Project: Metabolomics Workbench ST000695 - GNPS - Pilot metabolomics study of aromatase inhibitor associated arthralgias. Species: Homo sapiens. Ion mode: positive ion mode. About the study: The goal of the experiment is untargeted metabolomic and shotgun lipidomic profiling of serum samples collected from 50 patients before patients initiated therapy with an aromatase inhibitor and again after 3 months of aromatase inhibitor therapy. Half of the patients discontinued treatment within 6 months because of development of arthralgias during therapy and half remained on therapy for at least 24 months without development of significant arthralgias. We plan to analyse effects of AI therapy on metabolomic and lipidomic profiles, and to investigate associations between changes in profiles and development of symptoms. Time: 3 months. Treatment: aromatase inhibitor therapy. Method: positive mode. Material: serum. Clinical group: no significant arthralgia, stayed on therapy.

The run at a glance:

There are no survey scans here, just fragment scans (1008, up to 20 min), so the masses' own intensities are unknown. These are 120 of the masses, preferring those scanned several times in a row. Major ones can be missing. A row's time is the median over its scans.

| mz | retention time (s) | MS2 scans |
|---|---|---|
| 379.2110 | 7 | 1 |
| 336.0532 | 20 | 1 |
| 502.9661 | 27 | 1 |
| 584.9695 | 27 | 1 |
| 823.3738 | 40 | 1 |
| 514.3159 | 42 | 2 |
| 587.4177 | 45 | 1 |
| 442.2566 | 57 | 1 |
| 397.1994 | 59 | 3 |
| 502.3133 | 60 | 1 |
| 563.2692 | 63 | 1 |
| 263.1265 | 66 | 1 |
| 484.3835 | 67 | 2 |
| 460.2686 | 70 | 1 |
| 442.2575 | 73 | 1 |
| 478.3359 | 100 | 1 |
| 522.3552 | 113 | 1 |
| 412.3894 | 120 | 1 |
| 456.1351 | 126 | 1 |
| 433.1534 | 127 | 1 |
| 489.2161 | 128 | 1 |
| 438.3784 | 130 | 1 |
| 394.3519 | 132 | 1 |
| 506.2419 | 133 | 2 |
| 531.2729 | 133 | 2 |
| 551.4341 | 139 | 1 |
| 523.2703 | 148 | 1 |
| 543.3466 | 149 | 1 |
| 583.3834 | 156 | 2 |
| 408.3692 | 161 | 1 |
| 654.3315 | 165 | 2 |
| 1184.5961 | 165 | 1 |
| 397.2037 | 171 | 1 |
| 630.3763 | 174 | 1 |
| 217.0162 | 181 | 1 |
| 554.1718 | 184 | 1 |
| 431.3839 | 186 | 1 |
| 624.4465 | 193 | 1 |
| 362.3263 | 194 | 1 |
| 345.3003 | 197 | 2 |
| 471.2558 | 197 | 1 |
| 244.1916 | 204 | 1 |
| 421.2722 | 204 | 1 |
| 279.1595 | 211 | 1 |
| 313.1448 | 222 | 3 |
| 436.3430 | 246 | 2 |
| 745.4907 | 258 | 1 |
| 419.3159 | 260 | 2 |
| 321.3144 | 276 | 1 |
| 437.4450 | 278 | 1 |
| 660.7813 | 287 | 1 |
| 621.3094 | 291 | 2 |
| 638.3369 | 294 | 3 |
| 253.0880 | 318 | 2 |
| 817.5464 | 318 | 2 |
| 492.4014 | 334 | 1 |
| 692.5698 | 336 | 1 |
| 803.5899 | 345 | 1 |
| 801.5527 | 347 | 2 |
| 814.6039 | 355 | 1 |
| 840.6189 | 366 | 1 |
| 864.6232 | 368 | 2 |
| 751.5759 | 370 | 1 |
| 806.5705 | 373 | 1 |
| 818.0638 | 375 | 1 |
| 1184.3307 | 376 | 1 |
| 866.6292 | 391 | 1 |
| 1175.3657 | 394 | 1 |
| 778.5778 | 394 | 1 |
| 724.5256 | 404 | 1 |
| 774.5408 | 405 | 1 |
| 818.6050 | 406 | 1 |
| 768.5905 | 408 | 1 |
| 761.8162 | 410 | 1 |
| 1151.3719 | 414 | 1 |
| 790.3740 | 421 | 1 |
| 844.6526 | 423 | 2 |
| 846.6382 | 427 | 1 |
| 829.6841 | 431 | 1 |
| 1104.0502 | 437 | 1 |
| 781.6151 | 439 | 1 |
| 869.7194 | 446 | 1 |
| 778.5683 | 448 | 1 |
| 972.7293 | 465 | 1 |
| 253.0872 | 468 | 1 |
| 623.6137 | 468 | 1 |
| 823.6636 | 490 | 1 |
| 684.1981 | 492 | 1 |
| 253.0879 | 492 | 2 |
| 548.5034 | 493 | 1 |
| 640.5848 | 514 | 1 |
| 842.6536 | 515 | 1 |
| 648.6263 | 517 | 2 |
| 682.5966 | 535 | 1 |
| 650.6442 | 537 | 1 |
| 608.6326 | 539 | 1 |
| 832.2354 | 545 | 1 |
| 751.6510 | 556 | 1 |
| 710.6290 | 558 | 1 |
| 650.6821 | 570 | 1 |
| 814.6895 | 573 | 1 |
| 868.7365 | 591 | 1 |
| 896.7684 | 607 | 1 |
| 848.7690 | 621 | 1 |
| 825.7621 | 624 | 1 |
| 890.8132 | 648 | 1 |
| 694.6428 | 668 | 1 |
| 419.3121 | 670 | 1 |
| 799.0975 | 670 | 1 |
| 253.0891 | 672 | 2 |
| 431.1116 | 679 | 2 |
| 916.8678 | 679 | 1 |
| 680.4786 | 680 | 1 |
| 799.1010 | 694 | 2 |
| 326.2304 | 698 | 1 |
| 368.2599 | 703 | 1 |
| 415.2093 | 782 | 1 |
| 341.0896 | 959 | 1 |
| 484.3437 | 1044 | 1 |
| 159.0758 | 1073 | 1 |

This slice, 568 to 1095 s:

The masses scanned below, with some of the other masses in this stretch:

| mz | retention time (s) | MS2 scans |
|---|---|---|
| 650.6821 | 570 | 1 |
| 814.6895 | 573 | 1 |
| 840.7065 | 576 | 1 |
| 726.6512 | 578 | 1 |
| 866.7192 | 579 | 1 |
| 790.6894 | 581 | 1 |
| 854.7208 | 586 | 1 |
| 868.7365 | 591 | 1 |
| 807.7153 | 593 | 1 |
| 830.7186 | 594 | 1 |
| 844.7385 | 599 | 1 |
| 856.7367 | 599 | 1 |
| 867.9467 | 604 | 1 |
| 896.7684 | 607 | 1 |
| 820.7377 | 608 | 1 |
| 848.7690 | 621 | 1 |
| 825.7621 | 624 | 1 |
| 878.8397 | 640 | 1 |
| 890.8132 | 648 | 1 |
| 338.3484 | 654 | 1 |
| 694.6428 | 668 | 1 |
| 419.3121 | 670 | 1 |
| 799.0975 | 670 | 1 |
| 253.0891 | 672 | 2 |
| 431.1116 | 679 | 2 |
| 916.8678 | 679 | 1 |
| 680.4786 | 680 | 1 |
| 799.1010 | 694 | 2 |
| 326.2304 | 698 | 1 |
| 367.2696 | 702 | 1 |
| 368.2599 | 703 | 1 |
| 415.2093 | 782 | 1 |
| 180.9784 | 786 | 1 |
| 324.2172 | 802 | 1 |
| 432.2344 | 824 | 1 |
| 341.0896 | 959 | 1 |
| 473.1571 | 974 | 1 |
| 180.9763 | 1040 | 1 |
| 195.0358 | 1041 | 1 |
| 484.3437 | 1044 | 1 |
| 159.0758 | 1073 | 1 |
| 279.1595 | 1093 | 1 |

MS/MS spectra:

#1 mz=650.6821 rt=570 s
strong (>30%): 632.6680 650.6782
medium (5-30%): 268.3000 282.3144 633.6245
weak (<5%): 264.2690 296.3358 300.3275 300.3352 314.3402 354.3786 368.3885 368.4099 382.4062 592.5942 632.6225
Fragments: 632.6680 C43H86NO+, 282.3144 C19H40N+, 268.3000 C18H38N+. Likely formula C43H87NO2 ([M+H]+, ion C43H88NO2+). Estimated probability 0.92.
Ranked candidates for C43H87NO2 [M+H]+: CCCCCCCCCCCCCCCCCCCCCCCC(=O)NC(CC)C(O)CCCCCCCCCCCCCCC (in silico), p=8%; CCCCCCCCCCCCCCCCCCCCCCCC(=O)NC(C)C(O)CCCCCCCCCCCCCCCC (in silico), p=7%; none of these, p=85%

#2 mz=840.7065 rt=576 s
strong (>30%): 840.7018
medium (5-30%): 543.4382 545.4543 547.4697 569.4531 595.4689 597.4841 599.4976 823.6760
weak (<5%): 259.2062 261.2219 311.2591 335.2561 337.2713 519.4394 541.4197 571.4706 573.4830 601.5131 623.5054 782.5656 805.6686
Fragments: 595.4689 C39H63O4+, 571.4706 C37H63O4+, 569.4531 C37H61O4+, 547.4697 C35H63O4+, 545.4543 C35H61O4+, 543.4382 C35H59O4+. The ion is C53H94NO6+. Estimated probability 0.95.

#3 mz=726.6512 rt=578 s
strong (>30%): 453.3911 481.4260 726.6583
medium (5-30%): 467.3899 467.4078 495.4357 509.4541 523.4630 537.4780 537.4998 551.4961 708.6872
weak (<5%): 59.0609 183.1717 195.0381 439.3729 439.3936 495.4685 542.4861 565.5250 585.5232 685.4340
Tentative composition C44H88NO6+.

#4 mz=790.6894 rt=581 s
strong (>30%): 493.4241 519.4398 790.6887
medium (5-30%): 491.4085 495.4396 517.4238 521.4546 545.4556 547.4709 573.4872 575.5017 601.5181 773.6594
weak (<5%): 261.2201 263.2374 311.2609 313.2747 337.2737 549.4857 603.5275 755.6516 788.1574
Fragment formulas: 575.5017 C37H67O4+, 573.4872 C37H65O4+, 547.4709 C35H63O4+, 545.4556 C35H61O4+, 519.4398 C33H59O4+, 493.4241 C31H57O4+. The ion is C49H92NO6+. Estimated probability 1.00. Class: Glycerolipids.

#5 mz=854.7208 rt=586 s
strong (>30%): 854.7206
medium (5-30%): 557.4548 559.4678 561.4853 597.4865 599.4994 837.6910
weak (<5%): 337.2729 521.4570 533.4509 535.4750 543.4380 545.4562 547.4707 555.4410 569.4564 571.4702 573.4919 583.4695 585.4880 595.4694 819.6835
Assigned product ions: 597.4865 C39H65O4+, 595.4694 C39H63O4+, 573.4919 C37H65O4+, 561.4853 C36H65O4+, 557.4548 C36H61O4+, 545.4562 C35H61O4+. The ion is C54H96NO6+. Estimated probability 0.98.

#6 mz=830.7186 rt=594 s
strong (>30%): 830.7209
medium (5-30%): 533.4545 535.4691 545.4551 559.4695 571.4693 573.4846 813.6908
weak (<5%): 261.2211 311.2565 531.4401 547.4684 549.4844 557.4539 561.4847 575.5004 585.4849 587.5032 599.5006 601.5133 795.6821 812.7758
Assigned product ions: 573.4846 C37H65O4+, 535.4691 C34H63O4+, 533.4545 C34H61O4+. The ion is C52H96NO6+. Estimated probability 0.99.

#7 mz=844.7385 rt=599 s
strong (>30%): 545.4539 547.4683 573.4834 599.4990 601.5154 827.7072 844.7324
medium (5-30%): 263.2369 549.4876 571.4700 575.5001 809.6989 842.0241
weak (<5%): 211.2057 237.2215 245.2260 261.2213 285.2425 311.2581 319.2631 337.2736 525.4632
Assigned product ions: 601.5154 C39H69O4+, 549.4876 C35H65O4+, 545.4539 C35H61O4+. Level 4: C53H98NO6+.

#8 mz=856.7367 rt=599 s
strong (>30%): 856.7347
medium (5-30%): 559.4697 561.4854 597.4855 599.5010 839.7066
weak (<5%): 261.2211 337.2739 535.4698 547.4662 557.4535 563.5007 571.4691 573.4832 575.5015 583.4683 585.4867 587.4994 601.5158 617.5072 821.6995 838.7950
Assigned ions: 599.5010 C39H67O4+, 559.4697 C36H63O4+. The ion is C54H98NO6+. Estimated probability 1.00.

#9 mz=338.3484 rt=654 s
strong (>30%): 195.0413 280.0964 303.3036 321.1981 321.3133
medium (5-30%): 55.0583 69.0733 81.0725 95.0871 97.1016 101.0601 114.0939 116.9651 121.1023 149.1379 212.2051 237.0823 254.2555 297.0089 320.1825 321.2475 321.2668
By mass alone: 121.1023 C9H13+, 97.1016 C7H13+.

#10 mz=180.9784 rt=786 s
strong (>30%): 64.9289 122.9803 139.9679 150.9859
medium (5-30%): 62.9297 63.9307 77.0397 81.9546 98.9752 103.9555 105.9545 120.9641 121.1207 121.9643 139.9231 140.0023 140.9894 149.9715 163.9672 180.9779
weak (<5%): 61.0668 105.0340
Likely inorganic or metal-containing ion. Estimated probability 0.80.

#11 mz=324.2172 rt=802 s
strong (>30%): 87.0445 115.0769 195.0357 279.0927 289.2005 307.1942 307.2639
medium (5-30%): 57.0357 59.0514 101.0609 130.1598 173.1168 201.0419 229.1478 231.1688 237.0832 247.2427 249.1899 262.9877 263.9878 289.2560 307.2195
By mass alone: 130.1598 C8H20N+, 101.0609 C5H9O2+, 87.0445 C4H7O2+.

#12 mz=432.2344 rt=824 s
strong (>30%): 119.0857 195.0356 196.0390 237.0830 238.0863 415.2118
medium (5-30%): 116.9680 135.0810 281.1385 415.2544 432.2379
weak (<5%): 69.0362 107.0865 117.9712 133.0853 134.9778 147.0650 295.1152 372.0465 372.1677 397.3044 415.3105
Losses from the precursor: NH3 to 415.2118. By mass alone: 119.0857 C9H11+. Formula candidates: C20H38N3O3S2+, score 0.33.

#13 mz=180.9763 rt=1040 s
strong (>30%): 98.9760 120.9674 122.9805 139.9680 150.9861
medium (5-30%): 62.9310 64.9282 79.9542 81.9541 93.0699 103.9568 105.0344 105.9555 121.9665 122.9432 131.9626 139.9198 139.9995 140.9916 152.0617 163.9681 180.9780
Likely inorganic or metal-containing ion. Estimated probability 0.80.

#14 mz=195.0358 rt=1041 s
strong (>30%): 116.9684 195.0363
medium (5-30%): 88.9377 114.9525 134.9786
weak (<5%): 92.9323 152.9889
Likely inorganic or metal-containing ion. Estimated probability 0.80.

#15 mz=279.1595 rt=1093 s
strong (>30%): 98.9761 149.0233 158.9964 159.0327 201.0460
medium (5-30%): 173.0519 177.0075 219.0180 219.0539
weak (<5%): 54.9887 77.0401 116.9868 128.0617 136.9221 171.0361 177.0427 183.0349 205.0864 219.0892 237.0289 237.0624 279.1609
Likely calcium adduct ion: CaC10H27N2O4+. Estimated probability 0.73.

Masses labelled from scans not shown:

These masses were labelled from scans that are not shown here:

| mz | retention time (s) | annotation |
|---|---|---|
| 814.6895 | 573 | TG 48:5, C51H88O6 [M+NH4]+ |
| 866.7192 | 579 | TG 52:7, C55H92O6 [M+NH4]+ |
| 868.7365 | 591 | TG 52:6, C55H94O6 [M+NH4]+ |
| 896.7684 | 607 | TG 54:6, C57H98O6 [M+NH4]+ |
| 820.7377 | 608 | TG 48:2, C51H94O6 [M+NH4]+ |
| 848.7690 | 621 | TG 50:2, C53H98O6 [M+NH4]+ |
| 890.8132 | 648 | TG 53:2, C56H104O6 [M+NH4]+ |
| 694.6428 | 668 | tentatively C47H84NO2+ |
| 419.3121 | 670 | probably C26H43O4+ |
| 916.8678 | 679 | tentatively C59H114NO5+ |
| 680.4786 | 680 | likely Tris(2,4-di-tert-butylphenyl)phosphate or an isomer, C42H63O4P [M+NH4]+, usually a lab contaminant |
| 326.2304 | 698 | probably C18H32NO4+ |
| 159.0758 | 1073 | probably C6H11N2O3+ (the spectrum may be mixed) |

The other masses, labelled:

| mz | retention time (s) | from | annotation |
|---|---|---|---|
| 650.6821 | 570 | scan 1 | probably C43H87NO2 [M+H]+ |
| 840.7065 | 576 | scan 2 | C53H94NO6+ |
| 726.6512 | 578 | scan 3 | tentatively C44H88NO6+ |
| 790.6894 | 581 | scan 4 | C49H92NO6+ |
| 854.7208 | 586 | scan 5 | C54H96NO6+ |
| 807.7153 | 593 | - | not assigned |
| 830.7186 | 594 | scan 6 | C52H96NO6+ |
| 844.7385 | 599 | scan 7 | C53H98NO6+ |
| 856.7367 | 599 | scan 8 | C54H98NO6+ |
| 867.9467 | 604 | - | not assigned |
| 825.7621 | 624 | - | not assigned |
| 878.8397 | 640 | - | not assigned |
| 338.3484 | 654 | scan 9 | not assigned |
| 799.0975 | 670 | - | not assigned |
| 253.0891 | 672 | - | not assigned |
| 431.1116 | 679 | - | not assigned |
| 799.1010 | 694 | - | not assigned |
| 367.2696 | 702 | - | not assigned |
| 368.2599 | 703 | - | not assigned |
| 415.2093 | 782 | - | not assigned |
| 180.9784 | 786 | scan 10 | probably an inorganic or metal-containing ion |
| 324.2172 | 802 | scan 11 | not assigned |
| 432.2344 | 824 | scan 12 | not assigned |
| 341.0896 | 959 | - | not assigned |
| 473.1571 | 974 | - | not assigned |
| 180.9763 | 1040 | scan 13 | probably an inorganic or metal-containing ion |
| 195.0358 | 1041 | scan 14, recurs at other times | probably an inorganic or metal-containing ion (perhaps background, or a peak's tail) |
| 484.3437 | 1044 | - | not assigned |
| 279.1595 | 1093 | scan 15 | probably a calcium adduct ion |